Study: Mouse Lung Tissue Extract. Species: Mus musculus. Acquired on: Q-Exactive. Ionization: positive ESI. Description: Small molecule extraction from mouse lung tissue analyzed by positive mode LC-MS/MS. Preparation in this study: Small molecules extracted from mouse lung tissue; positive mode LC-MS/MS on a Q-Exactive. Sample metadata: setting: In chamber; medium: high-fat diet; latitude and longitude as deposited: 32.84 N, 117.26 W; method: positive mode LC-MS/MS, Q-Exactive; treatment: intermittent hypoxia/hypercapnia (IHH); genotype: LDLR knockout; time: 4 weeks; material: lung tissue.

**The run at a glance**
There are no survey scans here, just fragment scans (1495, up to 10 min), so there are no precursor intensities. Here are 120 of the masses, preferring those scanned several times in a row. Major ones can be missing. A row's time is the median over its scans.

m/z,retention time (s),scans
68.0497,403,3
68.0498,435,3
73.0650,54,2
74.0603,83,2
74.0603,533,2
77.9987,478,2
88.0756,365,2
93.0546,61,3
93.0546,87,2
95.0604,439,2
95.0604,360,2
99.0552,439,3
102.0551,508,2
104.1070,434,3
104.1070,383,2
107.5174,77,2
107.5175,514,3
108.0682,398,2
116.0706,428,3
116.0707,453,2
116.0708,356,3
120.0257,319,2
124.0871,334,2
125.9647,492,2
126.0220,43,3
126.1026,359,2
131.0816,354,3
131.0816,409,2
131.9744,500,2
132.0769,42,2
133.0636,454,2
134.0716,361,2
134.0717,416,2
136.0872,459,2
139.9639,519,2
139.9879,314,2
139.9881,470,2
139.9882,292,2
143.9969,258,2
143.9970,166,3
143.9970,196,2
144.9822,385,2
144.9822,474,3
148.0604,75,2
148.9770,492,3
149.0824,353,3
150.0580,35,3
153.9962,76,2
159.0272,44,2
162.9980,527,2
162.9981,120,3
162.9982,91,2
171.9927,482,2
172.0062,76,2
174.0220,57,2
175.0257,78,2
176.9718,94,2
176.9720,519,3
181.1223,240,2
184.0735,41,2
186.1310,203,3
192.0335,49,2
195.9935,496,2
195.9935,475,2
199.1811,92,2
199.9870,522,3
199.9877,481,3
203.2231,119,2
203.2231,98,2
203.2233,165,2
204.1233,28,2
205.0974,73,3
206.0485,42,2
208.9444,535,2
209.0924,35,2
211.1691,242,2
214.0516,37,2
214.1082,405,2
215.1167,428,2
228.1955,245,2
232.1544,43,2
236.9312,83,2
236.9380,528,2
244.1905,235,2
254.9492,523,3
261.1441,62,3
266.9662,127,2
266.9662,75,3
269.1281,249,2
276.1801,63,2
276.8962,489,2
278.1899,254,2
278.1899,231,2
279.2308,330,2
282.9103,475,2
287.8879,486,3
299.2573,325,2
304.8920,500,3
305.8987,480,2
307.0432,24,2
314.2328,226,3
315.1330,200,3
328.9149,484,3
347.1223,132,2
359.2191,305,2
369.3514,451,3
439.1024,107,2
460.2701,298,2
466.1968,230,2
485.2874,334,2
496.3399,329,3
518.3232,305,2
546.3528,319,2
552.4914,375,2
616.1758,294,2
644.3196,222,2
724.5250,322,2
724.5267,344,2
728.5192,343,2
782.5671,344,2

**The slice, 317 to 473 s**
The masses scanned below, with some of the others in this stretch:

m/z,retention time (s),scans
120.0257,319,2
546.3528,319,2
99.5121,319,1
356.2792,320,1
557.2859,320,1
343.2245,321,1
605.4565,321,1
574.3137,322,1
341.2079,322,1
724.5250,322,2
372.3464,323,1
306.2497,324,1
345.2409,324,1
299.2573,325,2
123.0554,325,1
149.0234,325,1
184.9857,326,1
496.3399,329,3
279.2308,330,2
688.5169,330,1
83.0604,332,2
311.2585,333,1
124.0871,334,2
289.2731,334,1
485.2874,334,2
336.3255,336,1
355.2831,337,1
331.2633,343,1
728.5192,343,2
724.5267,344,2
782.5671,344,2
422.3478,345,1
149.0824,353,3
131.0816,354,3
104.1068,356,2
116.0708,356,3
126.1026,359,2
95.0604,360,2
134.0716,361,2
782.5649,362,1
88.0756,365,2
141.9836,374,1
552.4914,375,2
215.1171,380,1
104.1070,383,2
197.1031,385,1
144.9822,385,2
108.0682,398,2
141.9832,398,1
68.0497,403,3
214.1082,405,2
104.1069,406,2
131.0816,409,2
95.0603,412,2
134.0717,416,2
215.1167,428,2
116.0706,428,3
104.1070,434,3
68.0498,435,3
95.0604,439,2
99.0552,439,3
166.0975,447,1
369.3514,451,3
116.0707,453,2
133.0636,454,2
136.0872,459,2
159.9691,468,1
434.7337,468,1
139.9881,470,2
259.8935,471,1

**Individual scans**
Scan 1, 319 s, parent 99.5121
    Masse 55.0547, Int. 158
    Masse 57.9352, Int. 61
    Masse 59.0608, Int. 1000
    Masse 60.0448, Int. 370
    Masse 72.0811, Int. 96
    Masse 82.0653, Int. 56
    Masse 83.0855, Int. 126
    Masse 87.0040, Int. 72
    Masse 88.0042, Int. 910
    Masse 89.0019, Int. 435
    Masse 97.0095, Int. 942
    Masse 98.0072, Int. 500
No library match. No confident formula.

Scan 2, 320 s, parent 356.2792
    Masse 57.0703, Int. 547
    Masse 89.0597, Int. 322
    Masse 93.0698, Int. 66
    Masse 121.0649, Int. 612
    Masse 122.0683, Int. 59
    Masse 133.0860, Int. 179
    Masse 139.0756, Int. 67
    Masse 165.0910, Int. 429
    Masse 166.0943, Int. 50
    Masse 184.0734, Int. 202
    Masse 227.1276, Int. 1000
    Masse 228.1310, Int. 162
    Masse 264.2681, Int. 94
[M+NH4]+ of C20H34O4, probably CC(C)(C)CC(C)(C)c1ccc(OCCOCCOCCO)cc1.
Peaks:
57.0703 C4H9+
93.0698 C7H9+
121.0649 C8H9O+
139.0756 C8H11O2+
165.0910 C10H13O2+
227.1276 C12H19O4+ (loss of C8H19N)
264.2681 C18H34N+ (loss of C2H4O4)
Chance of each structure for C20H34O4 [M+NH4]+:
CC(C)(C)CC(C)(C)c1ccc(OCCOCCOCCO)cc1, p=71%
none of these, p=29%

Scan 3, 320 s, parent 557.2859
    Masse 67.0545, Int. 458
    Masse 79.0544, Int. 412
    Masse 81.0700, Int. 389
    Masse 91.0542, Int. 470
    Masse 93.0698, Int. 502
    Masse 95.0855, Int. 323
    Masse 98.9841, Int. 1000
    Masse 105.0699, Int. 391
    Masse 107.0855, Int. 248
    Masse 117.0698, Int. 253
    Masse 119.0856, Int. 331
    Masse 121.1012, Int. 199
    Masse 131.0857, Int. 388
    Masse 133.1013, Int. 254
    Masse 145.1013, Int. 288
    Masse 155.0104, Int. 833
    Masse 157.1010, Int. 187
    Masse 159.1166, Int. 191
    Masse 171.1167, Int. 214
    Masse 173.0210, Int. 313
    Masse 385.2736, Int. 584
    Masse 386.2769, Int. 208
Tentatively the lipid LPG 22:6 (C28H45O9P, [M+H]+).
Peaks:
67.0545 C5H7+
79.0544 C6H7+
81.0700 C6H9+
91.0542 C7H7+
93.0698 C7H9+
95.0855 C7H11+
98.9841 H4O4P+
105.0699 C8H9+
107.0855 C8H11+
117.0698 C9H9+
119.0856 C9H11+
121.1012 C9H13+
131.0857 C10H11+
133.1013 C10H13+
145.1013 C11H13+
155.0104 C3H8O5P+
157.1010 C12H13+
159.1166 C12H15+
171.1167 C13H15+
173.0210 C3H10O6P+

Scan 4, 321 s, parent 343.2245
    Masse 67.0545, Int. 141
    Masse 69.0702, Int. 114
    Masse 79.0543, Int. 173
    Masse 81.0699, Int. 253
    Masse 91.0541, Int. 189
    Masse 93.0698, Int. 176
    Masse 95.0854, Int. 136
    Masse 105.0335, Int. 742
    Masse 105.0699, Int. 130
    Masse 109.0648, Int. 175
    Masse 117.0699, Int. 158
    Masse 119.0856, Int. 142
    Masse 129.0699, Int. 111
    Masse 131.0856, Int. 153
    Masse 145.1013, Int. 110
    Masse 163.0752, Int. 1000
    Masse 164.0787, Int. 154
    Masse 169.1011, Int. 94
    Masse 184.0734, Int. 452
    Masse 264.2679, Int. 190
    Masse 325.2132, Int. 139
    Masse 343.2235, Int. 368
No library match. No confident formula. Precursor loses H2O to 325.2132. Small ions: 169.1011 C13H13+, 145.1013 C11H13+, 131.0856 C10H11+, 129.0699 C10H9+, 119.0856 C9H11+, 117.0699 C9H9+, 105.0699 C8H9+, 95.0854 C7H11+, 93.0698 C7H9+, 91.0541 C7H7+, 81.0699 C6H9+, 79.0543 C6H7+, 69.0702 C5H9+, 67.0545 C5H7+. Possible markers: 91.0541 (benzyl or tropylium).

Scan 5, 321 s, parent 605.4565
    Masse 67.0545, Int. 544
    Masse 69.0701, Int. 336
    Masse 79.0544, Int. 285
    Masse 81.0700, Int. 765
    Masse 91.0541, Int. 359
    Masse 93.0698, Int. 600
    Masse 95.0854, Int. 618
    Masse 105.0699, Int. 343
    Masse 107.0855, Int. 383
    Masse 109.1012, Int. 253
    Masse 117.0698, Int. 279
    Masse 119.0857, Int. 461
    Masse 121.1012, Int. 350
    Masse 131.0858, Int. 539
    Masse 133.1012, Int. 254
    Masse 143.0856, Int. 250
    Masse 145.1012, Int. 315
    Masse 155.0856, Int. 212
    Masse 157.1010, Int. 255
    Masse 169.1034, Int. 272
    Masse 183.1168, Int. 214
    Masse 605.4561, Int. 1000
Ion formula probably C40H61O4+.
Peaks:
67.0545 C5H7+
69.0701 C5H9+
79.0544 C6H7+
81.0700 C6H9+
91.0541 C7H7+
93.0698 C7H9+
95.0854 C7H11+
105.0699 C8H9+
107.0855 C8H11+
109.1012 C8H13+
117.0698 C9H9+
119.0857 C9H11+
121.1012 C9H13+
131.0858 C10H11+
133.1012 C10H13+
143.0856 C11H11+
145.1012 C11H13+
155.0856 C12H11+
157.1010 C12H13+
183.1168 C14H15+
605.4561 C40H61O4+ precursor

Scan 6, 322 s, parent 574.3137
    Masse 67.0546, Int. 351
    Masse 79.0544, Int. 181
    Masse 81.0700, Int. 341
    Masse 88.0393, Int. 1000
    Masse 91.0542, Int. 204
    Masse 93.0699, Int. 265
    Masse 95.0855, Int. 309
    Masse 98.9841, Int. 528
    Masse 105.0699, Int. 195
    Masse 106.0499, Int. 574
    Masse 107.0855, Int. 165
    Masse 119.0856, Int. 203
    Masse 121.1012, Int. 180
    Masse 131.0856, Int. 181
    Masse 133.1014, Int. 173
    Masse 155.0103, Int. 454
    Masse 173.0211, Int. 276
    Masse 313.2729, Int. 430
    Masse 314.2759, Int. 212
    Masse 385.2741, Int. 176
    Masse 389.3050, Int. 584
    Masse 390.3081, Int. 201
Tentatively the lipid LPS 22:4 (C28H48NO9P, [M+H]+).
Peaks:
67.0546 C5H7+
79.0544 C6H7+
81.0700 C6H9+
88.0393 C3H6NO2+
91.0542 C7H7+
93.0699 C7H9+
95.0855 C7H11+
98.9841 H4O4P+
105.0699 C8H9+
106.0499 C3H8NO3+
107.0855 C8H11+
119.0856 C9H11+
121.1012 C9H13+
131.0856 C10H11+
133.1014 C10H13+
155.0103 C3H8O5P+
173.0211 C3H10O6P+
313.2729 C19H37O3+
389.3050 C25H41O3+ (loss of C3H8NO6P)

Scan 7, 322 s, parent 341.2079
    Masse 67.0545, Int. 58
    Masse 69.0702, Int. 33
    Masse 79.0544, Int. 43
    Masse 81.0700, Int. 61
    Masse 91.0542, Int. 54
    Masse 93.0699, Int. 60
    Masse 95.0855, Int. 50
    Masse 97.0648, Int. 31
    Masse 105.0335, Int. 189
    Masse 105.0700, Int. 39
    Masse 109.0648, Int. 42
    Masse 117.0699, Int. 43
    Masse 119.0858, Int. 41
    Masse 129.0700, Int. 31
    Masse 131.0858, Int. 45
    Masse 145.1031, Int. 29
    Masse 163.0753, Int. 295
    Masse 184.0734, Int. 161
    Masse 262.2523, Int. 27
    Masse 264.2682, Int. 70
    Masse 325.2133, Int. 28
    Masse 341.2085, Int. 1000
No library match. No confident formula. Small ions: 131.0858 C10H11+, 129.0700 C10H9+, 119.0858 C9H11+, 117.0699 C9H9+, 105.0700 C8H9+, 95.0855 C7H11+, 93.0699 C7H9+, 91.0542 C7H7+, 81.0700 C6H9+, 79.0544 C6H7+, 69.0702 C5H9+, 67.0545 C5H7+. Possible markers: 91.0542 (benzyl or tropylium).

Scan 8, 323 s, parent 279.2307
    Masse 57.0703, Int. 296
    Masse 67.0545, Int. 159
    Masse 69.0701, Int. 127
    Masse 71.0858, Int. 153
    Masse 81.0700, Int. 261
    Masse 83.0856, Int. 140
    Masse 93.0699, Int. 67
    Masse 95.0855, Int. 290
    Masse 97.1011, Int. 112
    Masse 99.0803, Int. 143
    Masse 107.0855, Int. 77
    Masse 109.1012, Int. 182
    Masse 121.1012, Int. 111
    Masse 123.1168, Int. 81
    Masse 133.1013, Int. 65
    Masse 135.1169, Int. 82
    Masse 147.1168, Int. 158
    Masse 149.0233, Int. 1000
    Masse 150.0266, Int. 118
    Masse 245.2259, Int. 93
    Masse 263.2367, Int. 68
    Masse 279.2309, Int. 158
Ion formula C18H31O2+; adduct and structure open.
Peaks:
57.0703 C4H9+
67.0545 C5H7+
69.0701 C5H9+
71.0858 C5H11+
81.0700 C6H9+ (loss of C12H22O2)
83.0856 C6H11+ (loss of C12H20O2)
93.0699 C7H9+ (loss of C11H22O2)
95.0855 C7H11+ (loss of C11H20O2)
97.1011 C7H13+ (loss of C11H18O2)
99.0803 C6H11O+ (loss of C12H20O)
107.0855 C8H11+ (loss of C10H20O2)
109.1012 C8H13+ (loss of C10H18O2)
121.1012 C9H13+ (loss of C9H18O2)
123.1168 C9H15+ (loss of C9H16O2)
133.1013 C10H13+ (loss of C8H18O2)
135.1169 C10H15+ (loss of C8H16O2)
147.1168 C11H15+ (loss of C7H16O2)
279.2309 C18H31O2+ precursor

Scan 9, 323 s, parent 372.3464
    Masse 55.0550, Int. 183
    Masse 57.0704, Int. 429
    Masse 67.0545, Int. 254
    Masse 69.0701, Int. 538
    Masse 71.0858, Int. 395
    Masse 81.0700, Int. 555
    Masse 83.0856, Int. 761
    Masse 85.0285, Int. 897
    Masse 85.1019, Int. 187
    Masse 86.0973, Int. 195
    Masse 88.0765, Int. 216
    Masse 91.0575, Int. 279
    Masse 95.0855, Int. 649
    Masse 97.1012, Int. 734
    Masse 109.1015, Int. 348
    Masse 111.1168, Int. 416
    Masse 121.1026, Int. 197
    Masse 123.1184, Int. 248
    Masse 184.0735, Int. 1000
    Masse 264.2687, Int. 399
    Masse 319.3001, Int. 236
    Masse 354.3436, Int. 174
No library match. No confident formula. Small ions: 111.1168 C8H15+, 109.1015 C8H13+, 97.1012 C7H13+, 95.0855 C7H11+, 88.0765 C4H10NO+, 86.0973 C5H12N+, 85.1019 C6H13+, 85.0285 C4H5O2+, 83.0856 C6H11+, 81.0700 C6H9+, 71.0858 C5H11+, 69.0701 C5H9+, 67.0545 C5H7+, 57.0704 C4H9+, 55.0550 C4H7+.

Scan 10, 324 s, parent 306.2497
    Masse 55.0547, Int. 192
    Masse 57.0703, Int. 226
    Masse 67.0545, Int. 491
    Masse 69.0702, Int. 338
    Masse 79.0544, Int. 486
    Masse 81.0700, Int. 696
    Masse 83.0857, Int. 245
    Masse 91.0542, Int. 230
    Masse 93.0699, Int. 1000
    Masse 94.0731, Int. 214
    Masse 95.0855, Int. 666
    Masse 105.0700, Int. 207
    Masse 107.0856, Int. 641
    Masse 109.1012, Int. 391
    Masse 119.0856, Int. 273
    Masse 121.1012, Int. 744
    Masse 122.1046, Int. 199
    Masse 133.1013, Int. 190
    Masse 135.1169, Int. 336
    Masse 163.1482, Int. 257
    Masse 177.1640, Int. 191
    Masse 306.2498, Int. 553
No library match. No confident formula. Small ions: 109.1012 C8H13+, 105.0700 C8H9+, 95.0855 C7H11+, 93.0699 C7H9+, 91.0542 C7H7+, 83.0857 C6H11+, 81.0700 C6H9+, 79.0544 C6H7+, 69.0702 C5H9+, 67.0545 C5H7+, 57.0703 C4H9+, 55.0547 C4H7+. Possible markers: 91.0542 (benzyl or tropylium).

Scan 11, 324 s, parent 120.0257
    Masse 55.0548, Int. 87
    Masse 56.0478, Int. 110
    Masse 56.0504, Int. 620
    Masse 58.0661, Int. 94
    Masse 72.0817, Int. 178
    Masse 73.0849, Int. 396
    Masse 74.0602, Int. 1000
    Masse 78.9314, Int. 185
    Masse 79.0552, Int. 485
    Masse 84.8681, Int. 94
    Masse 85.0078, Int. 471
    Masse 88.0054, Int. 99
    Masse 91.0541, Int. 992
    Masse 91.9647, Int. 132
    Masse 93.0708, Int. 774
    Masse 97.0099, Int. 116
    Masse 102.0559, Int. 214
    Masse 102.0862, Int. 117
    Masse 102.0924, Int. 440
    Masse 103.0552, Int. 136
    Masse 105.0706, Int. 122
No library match. No confident formula. Small ions: 55.0548 C4H7+.

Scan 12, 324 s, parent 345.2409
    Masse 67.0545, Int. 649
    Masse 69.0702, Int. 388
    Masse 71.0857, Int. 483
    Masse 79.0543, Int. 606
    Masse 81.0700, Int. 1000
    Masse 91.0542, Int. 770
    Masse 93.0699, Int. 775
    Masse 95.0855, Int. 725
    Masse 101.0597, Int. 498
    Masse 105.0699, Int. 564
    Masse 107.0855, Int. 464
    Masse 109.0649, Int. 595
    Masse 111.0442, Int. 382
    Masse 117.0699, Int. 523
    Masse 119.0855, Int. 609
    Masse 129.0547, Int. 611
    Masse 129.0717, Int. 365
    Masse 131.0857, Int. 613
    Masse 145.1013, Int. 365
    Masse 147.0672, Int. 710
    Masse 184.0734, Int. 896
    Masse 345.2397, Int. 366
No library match. No confident formula. Small ions: 145.1013 C11H13+, 131.0857 C10H11+, 119.0855 C9H11+, 117.0699 C9H9+, 107.0855 C8H11+, 105.0699 C8H9+, 95.0855 C7H11+, 93.0699 C7H9+, 91.0542 C7H7+, 81.0700 C6H9+, 79.0543 C6H7+, 71.0857 C5H11+, 69.0702 C5H9+, 67.0545 C5H7+. Possible markers: 91.0542 (benzyl or tropylium).

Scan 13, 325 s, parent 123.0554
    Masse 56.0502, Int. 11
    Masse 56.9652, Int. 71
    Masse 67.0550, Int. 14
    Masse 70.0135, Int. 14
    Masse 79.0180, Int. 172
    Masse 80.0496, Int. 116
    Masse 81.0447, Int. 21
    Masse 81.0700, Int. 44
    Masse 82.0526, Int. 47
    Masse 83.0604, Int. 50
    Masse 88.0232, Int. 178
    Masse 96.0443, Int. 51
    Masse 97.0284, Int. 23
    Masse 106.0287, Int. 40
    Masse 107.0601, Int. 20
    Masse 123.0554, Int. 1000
Ion formula C6H7N2O+; adduct and structure open.
Peaks:
56.0502 C3H6N+ (loss of C3HNO)
67.0550 C5H7+ (loss of CN2O)
79.0180 C5H3O+ (loss of CH4N2)
80.0496 C5H6N+ (loss of HNCO)
81.0447 C4H5N2+ (loss of C2H2O)
96.0443 C5H6NO+ (loss of HCN)
106.0287 C6H4NO+ (loss of NH3)
123.0554 C6H7N2O+ precursor

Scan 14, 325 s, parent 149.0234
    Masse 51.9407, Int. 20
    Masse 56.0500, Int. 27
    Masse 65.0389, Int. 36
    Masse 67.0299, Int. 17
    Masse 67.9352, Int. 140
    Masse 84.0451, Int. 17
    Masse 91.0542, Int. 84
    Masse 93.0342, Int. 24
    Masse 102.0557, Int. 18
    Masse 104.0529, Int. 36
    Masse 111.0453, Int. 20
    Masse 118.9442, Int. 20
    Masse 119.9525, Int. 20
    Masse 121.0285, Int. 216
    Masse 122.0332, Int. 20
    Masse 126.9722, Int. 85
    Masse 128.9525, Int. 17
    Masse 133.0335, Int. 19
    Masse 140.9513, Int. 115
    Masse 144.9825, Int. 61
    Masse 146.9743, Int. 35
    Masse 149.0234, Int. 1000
Ion formula probably C8H5O3+.

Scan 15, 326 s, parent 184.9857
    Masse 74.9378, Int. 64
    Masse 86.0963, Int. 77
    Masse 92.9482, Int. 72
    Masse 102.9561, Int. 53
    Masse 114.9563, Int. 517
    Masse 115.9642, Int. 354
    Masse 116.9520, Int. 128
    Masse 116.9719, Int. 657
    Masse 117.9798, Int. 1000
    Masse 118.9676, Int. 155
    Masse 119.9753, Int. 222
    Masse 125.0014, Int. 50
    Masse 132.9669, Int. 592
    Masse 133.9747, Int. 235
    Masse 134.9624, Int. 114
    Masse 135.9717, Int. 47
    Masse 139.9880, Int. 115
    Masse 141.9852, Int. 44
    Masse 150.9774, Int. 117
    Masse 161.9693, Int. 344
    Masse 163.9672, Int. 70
Likely inorganic or metal-containing ion.

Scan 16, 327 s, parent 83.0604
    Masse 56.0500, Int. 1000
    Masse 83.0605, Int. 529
Likely formula C4H6N2 ([M+H]+, ion C4H7N2+).
Peaks:
56.0500 C3H6N+ (loss of HCN)
83.0605 C4H7N2+ precursor
Chance of each structure for C4H6N2 [M+H]+:
Fomepizole, Cc1cn[nH]c1, p=15%
4-methylimidazole, Cc1cnc[nH]1, p=8%
1-Methylimidazole, Cn1ccnc1, p=8%
2-Methylimidazole, Cc1ncc[nH]1, p=4%
none of these, p=65%

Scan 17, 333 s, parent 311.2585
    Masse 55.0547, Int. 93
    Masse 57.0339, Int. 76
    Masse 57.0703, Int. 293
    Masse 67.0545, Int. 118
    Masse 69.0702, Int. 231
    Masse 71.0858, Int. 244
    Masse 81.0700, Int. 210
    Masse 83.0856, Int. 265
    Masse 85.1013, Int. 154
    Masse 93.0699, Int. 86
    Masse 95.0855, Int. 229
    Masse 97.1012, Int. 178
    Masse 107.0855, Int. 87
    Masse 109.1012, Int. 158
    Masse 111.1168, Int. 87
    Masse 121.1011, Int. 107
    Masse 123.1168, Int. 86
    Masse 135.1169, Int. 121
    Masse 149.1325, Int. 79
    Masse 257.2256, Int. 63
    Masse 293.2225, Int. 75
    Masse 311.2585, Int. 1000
Ion formula probably C19H35O3+. A better scan would help confirm this.
Peaks:
55.0547 C4H7+
57.0339 C3H5O+
57.0703 C4H9+
67.0545 C5H7+
69.0702 C5H9+
71.0858 C5H11+
81.0700 C6H9+
83.0856 C6H11+
85.1013 C6H13+
93.0699 C7H9+
95.0855 C7H11+
97.1012 C7H13+
107.0855 C8H11+
109.1012 C8H13+
111.1168 C8H15+
121.1011 C9H13+ (loss of C10H22O3)
123.1168 C9H15+ (loss of C10H20O3)
135.1169 C10H15+ (loss of C9H20O3)
149.1325 C11H17+ (loss of C8H18O3)
257.2256 C19H29+ (loss of 3 H2O)
311.2585 C19H35O3+ precursor

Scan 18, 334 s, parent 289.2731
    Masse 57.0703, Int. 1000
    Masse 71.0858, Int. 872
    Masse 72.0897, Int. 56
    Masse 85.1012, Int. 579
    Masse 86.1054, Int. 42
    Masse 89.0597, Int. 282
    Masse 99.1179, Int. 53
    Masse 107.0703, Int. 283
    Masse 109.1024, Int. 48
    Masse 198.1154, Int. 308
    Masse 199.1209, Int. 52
Likely formula C17H36O3 ([M+H]+, ion C17H37O3+).
Peaks:
57.0703 C4H9+
71.0858 C5H11+
85.1012 C6H13+
99.1179 C7H15+ (loss of C10H22O3)
107.0703 C4H11O3+ (loss of C13H26)
109.1024 C8H13+
Chance of each structure for C17H36O3 [M+H]+:
2-(2-tridecoxyethoxy)ethanol, CCCCCCCCCCCCCOCCOCCO, p=27%
none of these, p=73%

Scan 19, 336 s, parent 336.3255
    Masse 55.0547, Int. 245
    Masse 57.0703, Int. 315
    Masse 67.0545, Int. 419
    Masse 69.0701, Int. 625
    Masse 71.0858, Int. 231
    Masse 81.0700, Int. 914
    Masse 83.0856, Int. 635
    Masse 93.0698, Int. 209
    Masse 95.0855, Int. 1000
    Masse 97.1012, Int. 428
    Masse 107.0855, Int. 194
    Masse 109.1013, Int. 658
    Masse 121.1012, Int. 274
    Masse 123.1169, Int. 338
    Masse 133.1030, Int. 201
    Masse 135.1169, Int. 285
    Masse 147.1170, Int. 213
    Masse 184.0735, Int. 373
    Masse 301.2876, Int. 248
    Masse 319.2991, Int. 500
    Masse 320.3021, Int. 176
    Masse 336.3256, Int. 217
Ion C22H42NO+; neutral C22H41NO, RDBE 3; structure open.
Peaks:
55.0547 C4H7+
57.0703 C4H9+
67.0545 C5H7+
69.0701 C5H9+
71.0858 C5H11+
81.0700 C6H9+
83.0856 C6H11+
93.0698 C7H9+
95.0855 C7H11+
97.1012 C7H13+
107.0855 C8H11+
109.1013 C8H13+
121.1012 C9H13+
123.1169 C9H15+
135.1169 C10H15+
147.1170 C11H15+
301.2876 C22H37+ (loss of H2O + NH3)
319.2991 C22H39O+ (loss of NH3)
336.3256 C22H42NO+ precursor

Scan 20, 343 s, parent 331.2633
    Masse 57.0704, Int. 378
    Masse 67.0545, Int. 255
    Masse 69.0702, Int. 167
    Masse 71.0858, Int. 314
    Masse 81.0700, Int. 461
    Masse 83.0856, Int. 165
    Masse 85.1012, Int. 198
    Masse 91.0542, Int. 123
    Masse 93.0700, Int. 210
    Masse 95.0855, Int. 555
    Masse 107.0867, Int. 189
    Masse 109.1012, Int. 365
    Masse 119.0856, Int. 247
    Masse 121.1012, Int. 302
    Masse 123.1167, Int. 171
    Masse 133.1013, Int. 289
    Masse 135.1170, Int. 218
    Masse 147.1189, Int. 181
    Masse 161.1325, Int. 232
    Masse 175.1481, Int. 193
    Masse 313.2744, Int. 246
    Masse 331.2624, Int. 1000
Ion formula C22H35O2+; adduct and structure open.
Peaks:
57.0704 C4H9+
67.0545 C5H7+
69.0702 C5H9+
71.0858 C5H11+
81.0700 C6H9+
83.0856 C6H11+
85.1012 C6H13+
91.0542 C7H7+
93.0700 C7H9+
95.0855 C7H11+
107.0867 C8H11+
109.1012 C8H13+
119.0856 C9H11+
121.1012 C9H13+
123.1167 C9H15+
133.1013 C10H13+ (loss of C12H22O2)
135.1170 C10H15+ (loss of C12H20O2)
161.1325 C12H17+ (loss of C10H18O2)
175.1481 C13H19+ (loss of C9H16O2)
331.2624 C22H35O2+ precursor

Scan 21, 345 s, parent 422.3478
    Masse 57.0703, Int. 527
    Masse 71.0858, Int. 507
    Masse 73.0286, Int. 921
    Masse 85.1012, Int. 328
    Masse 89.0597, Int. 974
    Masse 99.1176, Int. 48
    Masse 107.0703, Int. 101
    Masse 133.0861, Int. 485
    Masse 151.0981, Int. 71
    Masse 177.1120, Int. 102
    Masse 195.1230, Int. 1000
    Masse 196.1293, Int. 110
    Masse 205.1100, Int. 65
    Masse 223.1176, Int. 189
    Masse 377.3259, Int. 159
Likely formula C22H44O6 ([M+NH4]+, ion C22H48NO6+).
Peaks:
57.0703 C4H9+
71.0858 C5H11+
73.0286 C3H5O2+
85.1012 C6H13+
99.1176 C7H15+
107.0703 C4H11O3+
195.1230 C8H19O5+
223.1176 C9H19O6+ (loss of C13H29N)
377.3259 C21H45O5+ (loss of CH3NO)
Chance of each structure for C22H44O6 [M+NH4]+:
CCCCCCCCCCCCCOCCOCCOCCOCCOC=O (in silico), p=20%
none of these, p=80%

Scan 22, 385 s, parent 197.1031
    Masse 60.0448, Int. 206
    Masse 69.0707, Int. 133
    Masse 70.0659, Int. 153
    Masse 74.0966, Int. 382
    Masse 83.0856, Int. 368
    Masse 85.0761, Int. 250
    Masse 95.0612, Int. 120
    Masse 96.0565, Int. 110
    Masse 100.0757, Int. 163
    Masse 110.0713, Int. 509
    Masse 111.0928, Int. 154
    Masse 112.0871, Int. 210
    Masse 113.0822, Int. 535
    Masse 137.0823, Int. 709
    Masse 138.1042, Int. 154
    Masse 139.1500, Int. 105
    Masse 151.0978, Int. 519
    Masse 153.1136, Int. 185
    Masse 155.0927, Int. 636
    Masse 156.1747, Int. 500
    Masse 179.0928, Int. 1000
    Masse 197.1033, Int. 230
Likely formula C8H12N4O2 ([M+H]+, ion C8H13N4O2+).
Peaks:
60.0448 C2H6NO+ (loss of C6H7N3O)
69.0707 C5H9+ (loss of C3H4N4O2)
70.0659 C4H8N+ (loss of C4H5N3O2)
83.0856 C6H11+ (loss of C2H2N4O2)
85.0761 C4H9N2+ (loss of C4H4N2O2)
95.0612 C5H7N2+ (loss of C3H6N2O2)
96.0565 C4H6N3+ (loss of C4H7NO2)
100.0757 C5H10NO+ (loss of C3H3N3O)
110.0713 C5H8N3+ (loss of C3H5NO2)
111.0928 C6H11N2+ (loss of C2H2N2O2)
112.0871 C5H10N3+ (loss of C3H3NO2)
113.0822 C4H9N4+ (loss of C4H4O2)
137.0823 C6H9N4+ (loss of C2H4O2)
151.0978 C7H11N4+ (loss of CH2O2)
153.1136 C7H13N4+ (loss of CO2)
155.0927 C6H11N4O+ (loss of C2H2O)
179.0928 C8H11N4O+ (loss of H2O)
197.1033 C8H13N4O2+ precursor

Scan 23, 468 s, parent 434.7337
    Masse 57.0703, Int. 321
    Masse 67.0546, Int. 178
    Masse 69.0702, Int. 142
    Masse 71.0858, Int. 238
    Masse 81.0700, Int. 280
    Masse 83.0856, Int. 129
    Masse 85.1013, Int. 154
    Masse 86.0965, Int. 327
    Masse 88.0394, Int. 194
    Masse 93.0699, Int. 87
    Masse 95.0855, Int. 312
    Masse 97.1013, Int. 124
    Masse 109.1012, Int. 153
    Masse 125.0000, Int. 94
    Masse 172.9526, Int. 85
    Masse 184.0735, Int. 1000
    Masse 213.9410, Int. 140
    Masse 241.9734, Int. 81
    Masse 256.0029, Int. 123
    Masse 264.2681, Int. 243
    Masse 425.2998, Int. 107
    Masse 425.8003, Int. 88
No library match. No confident formula. Small ions: 109.1012 C8H13+, 97.1013 C7H13+, 95.0855 C7H11+, 93.0699 C7H9+, 88.0394 C3H6NO2+, 86.0965 C5H12N+, 85.1013 C6H13+, 83.0856 C6H11+, 81.0700 C6H9+, 71.0858 C5H11+, 69.0702 C5H9+, 67.0546 C5H7+, 57.0703 C4H9+.

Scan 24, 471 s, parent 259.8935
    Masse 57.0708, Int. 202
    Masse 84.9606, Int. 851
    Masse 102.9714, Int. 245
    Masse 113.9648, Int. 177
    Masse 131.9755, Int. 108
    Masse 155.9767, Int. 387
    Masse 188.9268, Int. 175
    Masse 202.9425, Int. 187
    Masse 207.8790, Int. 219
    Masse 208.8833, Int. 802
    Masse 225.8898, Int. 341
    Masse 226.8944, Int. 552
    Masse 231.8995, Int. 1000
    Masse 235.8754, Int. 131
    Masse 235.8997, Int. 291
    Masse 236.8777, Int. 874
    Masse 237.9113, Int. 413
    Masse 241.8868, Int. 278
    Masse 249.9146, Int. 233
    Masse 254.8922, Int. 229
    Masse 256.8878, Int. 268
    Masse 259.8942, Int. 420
Likely inorganic or metal-containing ion.

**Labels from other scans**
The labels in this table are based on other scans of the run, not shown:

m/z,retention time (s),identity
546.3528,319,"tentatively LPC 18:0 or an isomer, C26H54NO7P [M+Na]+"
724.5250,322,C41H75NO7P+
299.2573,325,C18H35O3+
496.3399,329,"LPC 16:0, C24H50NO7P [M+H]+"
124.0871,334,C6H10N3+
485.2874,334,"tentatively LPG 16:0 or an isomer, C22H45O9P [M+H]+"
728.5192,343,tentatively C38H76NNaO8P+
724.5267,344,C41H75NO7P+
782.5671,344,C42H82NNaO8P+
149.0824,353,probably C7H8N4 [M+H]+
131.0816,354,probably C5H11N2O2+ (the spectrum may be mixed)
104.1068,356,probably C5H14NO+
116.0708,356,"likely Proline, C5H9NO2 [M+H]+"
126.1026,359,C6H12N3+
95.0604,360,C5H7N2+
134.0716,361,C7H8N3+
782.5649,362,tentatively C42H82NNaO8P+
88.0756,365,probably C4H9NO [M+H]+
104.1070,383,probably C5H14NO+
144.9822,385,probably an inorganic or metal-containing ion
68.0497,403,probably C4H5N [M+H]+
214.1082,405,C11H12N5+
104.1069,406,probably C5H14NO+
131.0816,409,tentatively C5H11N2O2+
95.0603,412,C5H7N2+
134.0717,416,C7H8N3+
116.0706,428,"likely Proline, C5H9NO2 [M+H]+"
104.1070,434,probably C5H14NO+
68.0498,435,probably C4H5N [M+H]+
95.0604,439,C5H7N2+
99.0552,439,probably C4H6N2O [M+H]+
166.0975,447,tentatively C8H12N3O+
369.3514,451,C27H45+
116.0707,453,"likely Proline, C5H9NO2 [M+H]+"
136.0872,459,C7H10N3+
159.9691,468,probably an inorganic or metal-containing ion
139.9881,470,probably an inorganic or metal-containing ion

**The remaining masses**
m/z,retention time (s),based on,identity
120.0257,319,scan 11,unassigned
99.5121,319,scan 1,unassigned
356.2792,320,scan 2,"likely CC(C)(C)CC(C)(C)c1ccc(OCCOCCOCCO)cc1, C20H34O4 [M+NH4]+, usually a lab contaminant"
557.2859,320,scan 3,"tentatively LPG 22:6, C28H45O9P [M+H]+"
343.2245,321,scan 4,unassigned
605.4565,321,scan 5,tentatively C40H61O4+
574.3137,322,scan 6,"tentatively LPS 22:4, C28H48NO9P [M+H]+"
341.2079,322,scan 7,unassigned
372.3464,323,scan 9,unassigned
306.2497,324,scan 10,unassigned
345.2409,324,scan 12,unassigned
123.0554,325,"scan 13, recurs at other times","C6H7N2O+ (perhaps background, or a peak's tail)"
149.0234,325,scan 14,tentatively C8H5O3+
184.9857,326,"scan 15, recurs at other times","probably an inorganic or metal-containing ion (perhaps background, or a peak's tail)"
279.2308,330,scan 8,C18H31O2+
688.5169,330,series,"likely a PEG-type polymer or detergent, one of a series with steps of C2H4O"
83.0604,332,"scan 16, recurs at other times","probably C4H6N2 [M+H]+ (perhaps background, or a peak's tail)"
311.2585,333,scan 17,tentatively C19H35O3+
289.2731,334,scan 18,probably C17H36O3 [M+H]+
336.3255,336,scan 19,C22H42NO+
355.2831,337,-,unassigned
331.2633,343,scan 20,C22H35O2+
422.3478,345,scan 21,probably C22H44O6 [M+NH4]+
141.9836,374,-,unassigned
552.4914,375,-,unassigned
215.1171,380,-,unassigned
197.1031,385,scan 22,probably C8H12N4O2 [M+H]+
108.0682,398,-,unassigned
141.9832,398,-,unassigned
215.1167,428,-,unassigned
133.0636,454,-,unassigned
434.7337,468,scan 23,unassigned
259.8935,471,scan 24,probably an inorganic or metal-containing ion